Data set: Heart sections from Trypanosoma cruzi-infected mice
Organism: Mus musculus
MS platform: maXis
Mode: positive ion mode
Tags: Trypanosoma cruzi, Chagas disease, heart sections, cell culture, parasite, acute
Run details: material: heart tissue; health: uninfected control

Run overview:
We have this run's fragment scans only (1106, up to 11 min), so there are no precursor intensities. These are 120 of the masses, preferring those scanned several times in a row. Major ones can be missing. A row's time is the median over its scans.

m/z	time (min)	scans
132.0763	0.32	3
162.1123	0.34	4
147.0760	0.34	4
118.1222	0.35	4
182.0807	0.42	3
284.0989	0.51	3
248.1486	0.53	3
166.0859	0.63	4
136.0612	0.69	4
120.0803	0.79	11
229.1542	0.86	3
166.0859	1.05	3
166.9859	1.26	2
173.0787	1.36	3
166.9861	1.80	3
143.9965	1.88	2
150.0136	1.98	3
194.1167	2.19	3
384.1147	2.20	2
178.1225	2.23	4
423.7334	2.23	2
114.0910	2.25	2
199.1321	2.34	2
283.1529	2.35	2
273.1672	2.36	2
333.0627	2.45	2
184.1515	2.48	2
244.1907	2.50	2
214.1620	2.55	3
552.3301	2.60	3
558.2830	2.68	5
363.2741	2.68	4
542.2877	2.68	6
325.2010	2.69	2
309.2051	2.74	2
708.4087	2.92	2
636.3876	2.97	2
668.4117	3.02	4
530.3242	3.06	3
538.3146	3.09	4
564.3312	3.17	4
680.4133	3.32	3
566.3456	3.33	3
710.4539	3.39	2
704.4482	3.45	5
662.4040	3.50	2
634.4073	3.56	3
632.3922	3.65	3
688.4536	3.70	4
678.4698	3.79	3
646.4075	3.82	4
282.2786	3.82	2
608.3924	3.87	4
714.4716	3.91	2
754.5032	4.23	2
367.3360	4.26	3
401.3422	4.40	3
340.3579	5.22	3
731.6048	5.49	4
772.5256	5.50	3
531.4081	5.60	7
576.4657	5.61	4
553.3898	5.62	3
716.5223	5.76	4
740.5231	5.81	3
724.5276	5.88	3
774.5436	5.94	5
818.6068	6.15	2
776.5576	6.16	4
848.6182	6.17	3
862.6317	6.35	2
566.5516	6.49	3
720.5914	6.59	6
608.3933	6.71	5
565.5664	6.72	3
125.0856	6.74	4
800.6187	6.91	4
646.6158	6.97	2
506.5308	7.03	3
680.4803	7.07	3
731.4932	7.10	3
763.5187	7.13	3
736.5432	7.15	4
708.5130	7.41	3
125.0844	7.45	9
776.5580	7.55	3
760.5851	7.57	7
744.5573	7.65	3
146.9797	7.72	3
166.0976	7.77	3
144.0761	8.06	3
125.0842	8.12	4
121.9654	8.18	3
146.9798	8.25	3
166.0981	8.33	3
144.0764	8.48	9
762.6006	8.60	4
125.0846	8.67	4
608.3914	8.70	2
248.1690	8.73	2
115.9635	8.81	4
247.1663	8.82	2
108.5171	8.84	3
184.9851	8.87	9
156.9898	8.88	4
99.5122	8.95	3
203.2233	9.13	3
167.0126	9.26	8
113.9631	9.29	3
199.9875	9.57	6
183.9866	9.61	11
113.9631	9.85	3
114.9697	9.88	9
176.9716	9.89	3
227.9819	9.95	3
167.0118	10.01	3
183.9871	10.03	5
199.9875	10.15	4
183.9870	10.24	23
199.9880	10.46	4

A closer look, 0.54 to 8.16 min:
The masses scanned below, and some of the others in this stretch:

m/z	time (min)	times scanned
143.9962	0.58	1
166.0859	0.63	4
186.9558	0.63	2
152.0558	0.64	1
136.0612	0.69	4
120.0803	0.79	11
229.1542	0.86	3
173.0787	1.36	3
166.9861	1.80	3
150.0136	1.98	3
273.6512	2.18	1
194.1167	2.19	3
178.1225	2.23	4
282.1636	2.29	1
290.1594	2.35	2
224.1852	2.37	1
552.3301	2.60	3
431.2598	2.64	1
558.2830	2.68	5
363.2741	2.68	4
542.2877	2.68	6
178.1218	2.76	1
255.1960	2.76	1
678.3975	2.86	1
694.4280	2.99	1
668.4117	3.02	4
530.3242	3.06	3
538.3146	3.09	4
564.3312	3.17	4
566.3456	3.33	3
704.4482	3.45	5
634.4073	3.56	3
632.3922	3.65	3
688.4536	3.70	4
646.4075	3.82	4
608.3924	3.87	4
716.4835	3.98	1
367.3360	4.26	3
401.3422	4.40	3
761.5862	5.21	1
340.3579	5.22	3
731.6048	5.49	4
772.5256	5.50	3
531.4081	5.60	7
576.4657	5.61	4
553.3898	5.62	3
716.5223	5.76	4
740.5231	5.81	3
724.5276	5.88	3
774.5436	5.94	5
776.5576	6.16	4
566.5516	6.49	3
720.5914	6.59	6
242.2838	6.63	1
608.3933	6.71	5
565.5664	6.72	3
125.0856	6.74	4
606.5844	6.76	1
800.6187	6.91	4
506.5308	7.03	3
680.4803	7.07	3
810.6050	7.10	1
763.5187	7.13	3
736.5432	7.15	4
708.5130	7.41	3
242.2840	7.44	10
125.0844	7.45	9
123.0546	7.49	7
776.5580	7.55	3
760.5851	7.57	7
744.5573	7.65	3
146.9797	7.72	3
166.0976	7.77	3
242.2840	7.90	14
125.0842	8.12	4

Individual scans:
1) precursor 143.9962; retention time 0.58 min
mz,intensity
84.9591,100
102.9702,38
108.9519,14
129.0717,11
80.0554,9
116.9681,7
Likely inorganic or metal-containing ion. A better scan would help confirm this.

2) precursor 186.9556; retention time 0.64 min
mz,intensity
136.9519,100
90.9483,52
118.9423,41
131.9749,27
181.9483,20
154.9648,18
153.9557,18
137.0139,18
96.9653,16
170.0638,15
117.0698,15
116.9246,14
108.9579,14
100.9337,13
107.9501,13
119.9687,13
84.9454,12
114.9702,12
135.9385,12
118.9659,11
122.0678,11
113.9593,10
Likely inorganic or metal-containing ion.

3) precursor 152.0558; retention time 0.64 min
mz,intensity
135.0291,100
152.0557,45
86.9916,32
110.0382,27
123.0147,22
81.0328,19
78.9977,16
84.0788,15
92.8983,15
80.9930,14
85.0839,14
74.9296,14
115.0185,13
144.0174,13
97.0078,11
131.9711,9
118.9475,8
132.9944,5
Composition C5H6N5O+; not identified further. A better scan would help confirm this. Some main peaks are unassigned, so the spectrum may be mixed.

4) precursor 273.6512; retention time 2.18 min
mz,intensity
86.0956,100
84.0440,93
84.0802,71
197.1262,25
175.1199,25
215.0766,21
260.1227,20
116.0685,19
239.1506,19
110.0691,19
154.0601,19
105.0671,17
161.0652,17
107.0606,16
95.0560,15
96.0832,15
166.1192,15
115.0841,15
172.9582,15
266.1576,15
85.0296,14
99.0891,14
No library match. No formula scored well.

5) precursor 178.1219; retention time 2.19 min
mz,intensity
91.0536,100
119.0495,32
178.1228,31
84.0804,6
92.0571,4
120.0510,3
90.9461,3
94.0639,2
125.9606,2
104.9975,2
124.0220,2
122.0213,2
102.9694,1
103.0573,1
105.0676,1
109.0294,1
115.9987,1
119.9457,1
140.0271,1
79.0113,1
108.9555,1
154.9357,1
Composition C11H16NO+; not identified further. A better scan would help confirm this.
Possible structures for C11H16NO [M]+ (probability): 18% (2-formylphenyl)methyl-trimethylazanium, C[N+](C)(C)Cc1ccccc1C=O; 16% trimethyl(phenacyl)azanium, C[N+](C)(C)CC(=O)c1ccccc1; 10% trimethyl-(4-methylbenzoyl)azanium, Cc1ccc(C(=O)[N+](C)(C)C)cc1; 56% not listed

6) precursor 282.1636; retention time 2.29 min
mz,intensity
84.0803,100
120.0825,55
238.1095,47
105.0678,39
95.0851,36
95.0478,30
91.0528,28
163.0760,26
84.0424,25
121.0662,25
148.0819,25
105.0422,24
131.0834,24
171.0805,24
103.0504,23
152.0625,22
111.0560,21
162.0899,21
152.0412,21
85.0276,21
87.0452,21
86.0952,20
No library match. No formula scored well. Low-mass fragments fit 111.0560 C5H7N2O+, 95.0851 C7H11+, 86.0952 C5H12N+, 84.0803 C5H10N+.

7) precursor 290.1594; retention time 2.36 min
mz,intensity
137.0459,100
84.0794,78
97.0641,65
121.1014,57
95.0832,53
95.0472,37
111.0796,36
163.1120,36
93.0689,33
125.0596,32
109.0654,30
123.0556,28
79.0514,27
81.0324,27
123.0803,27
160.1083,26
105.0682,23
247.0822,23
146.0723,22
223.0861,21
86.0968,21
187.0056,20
Best ion formula, uncertain: C13H24NO6+. A better scan would help confirm this.

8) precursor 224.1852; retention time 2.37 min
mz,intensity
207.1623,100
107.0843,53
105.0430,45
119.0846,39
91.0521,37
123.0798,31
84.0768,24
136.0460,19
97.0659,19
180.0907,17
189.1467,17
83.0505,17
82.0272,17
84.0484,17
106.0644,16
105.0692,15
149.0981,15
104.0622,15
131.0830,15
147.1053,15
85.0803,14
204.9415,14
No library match. No formula scored well. Losses from the precursor: H2O + NH3 to 189.1467.

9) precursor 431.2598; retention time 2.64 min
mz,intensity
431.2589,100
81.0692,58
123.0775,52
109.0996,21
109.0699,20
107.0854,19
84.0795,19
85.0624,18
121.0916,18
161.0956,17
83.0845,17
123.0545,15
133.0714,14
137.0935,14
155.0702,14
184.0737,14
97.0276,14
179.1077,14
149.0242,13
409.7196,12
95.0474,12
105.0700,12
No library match. No formula scored well. Low-mass fragments fit 107.0854 C8H11+, 105.0700 C8H9+, 84.0795 C5H10N+, 83.0845 C6H11+.

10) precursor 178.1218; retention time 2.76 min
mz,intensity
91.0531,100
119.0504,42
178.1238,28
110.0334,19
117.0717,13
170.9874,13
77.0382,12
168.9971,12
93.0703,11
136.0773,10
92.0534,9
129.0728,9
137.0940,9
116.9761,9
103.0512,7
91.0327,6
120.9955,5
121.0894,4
Best ion formula, uncertain: C11H16NO+.

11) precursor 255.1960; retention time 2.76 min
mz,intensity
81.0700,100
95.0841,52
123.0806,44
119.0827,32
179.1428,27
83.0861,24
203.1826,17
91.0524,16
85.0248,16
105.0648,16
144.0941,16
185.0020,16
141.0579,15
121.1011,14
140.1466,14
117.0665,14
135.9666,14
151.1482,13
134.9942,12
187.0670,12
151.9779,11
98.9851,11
Best ion formula, uncertain: C15H27O3+.

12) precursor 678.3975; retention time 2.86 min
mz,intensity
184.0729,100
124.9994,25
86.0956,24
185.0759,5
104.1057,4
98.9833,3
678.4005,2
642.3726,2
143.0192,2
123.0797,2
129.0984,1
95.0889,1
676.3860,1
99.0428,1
Best ion formula, uncertain: C33H61NO11P+.

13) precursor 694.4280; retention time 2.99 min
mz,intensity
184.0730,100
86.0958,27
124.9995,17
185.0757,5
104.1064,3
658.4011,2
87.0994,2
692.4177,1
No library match. Formula candidates: C39H61NNaO8+ 0.10. Low-mass fragments fit 86.0958 C5H12N+.

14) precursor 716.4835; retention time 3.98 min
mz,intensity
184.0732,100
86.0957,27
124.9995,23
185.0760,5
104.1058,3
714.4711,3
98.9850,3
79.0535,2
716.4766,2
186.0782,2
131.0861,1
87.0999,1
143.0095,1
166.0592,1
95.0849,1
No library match. Formula candidates: C36H72NNaO9P+ 0.19. Low-mass fragments fit 86.0957 C5H12N+.

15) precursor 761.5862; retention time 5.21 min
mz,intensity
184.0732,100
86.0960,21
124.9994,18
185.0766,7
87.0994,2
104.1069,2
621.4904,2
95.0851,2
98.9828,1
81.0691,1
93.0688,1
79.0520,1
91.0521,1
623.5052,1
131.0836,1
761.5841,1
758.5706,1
Probably PC 34:1, C42H82NO8P, as [M+H]+. The selected precursor is its M+1 isotope peak.

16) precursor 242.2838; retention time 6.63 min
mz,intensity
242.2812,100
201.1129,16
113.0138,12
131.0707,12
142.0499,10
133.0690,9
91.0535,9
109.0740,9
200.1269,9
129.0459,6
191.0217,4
Best ion formula, uncertain: C16H36N+. A better scan would help confirm this.

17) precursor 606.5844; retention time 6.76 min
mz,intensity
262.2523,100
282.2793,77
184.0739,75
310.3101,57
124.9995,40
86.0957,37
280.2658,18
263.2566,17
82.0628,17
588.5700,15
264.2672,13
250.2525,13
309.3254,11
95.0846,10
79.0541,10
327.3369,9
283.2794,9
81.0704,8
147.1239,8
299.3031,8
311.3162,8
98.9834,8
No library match. Formula candidates: C39H76NO3+ 0.90. If right, neutral C39H75NO3, [M+H]+. Losses from the precursor: H2O to 588.5700. Low-mass fragments fit 86.0957 C5H12N+, 81.0704 C6H9+, 79.0541 C6H7+.

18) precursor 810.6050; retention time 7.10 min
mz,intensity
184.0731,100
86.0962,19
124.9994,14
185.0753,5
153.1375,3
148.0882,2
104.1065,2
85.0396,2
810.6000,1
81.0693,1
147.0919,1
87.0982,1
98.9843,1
Best ion formula, uncertain: C44H86NNaO8P+. Another ion of the same compound would help confirm this.

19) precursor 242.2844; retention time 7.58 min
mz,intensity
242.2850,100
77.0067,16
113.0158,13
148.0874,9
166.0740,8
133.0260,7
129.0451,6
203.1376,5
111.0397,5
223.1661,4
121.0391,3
Best ion formula, uncertain: C16H36N+.

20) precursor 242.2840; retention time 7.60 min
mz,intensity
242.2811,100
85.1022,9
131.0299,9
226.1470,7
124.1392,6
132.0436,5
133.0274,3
Composition C16H36N+; not identified further.

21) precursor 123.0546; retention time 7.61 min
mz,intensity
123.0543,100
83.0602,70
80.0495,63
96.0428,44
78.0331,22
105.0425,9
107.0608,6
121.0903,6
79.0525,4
Likely Nicotinamide, NC(=O)c1cccnc1 (C6H6N2O, [M+H]+).
Possible structures for C6H6N2O [M+H]+ (probability): 83% Nicotinamide, NC(=O)c1cccnc1; 17% not listed

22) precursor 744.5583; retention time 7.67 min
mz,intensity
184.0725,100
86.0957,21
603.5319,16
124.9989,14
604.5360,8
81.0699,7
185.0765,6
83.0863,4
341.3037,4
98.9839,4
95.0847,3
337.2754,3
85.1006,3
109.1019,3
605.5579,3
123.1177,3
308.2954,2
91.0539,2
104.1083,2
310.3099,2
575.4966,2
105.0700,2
Composition C41H79NO8P+; not identified further. A better scan would help confirm this.

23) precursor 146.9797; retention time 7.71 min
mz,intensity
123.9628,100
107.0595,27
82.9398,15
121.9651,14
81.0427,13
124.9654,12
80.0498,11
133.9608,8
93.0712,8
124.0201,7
Likely inorganic or metal-containing ion.

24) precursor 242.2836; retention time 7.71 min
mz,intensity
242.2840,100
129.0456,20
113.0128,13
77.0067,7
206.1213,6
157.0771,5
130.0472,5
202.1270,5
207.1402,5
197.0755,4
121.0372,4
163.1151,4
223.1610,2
Composition C16H36N+; not identified further. A better scan would help confirm this.

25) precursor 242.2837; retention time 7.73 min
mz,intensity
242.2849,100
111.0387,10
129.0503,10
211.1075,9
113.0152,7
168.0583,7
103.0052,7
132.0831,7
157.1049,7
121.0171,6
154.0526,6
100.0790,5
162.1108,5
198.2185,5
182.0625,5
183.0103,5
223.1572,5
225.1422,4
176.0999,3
Best ion formula, uncertain: C16H36N+. A better scan would help confirm this.

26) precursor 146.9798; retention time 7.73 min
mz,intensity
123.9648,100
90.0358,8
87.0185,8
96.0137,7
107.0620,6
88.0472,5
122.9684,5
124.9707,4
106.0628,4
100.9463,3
Likely inorganic or metal-containing ion.

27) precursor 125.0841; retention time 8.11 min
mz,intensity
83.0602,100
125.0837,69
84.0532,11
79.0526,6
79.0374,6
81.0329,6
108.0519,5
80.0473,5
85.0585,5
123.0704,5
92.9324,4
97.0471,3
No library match. No formula scored well.

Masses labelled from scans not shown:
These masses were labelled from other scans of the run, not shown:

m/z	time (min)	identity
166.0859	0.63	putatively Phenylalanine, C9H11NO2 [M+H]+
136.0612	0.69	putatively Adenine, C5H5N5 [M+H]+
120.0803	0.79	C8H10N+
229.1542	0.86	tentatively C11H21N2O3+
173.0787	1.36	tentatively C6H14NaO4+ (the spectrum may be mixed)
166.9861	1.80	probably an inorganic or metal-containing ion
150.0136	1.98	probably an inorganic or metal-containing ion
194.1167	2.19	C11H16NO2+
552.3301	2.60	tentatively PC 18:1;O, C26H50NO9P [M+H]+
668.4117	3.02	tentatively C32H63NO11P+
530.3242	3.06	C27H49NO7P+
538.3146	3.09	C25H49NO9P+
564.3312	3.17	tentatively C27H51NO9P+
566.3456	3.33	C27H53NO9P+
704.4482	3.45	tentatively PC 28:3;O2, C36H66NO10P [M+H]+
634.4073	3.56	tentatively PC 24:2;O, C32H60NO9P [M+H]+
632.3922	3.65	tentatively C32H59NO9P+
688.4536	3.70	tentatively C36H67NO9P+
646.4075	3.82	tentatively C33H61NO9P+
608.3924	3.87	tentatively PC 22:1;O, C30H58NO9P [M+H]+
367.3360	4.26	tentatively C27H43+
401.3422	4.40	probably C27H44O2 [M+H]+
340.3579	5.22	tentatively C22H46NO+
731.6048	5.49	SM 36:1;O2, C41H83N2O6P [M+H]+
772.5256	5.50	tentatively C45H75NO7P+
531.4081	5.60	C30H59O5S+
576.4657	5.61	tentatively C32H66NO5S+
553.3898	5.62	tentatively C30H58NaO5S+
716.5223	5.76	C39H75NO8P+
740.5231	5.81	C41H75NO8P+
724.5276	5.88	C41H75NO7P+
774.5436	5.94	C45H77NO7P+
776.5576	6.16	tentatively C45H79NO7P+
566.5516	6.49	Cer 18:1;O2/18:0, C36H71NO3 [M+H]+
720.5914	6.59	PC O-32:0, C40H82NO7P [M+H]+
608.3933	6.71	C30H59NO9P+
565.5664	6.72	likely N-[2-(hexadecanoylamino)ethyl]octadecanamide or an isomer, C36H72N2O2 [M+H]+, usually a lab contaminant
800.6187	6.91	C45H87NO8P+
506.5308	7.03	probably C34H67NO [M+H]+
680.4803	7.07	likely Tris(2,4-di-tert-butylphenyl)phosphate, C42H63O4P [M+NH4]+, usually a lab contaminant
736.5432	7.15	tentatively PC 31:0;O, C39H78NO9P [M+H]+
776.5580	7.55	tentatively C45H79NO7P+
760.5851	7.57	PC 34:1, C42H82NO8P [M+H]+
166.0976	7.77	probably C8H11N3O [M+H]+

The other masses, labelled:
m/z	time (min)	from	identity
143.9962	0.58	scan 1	probably an inorganic or metal-containing ion
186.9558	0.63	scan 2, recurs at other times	probably an inorganic or metal-containing ion (perhaps background, or a peak's tail)
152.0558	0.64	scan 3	probably C5H6N5O+ (the spectrum may be mixed)
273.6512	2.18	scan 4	unassigned
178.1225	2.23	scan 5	probably C11H16NO+
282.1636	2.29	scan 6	unassigned
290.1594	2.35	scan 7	tentatively C13H24NO6+
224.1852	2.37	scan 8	unassigned
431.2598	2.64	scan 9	unassigned
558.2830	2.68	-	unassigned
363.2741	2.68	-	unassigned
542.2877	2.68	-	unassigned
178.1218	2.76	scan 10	tentatively C11H16NO+
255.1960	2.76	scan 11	tentatively C15H27O3+
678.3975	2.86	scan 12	tentatively C33H61NO11P+
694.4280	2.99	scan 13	unassigned
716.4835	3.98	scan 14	unassigned
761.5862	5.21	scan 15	perhaps an isotope peak of C42H83NO8P+
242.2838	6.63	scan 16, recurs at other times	tentatively C16H36N+ (perhaps background, or a peak's tail)
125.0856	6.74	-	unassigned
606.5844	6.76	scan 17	unassigned
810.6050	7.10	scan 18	tentatively C44H86NNaO8P+
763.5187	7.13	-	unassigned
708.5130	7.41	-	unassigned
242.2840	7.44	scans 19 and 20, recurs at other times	tentatively C16H36N+ (perhaps background, or a peak's tail)
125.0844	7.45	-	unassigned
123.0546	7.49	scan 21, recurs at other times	likely Nicotinamide, C6H6N2O [M+H]+ (perhaps background, or a peak's tail)
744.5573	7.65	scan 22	probably C41H79NO8P+
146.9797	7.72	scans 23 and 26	probably an inorganic or metal-containing ion
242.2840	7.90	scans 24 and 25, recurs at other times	probably C16H36N+ (perhaps background, or a peak's tail)
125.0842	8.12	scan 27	unassigned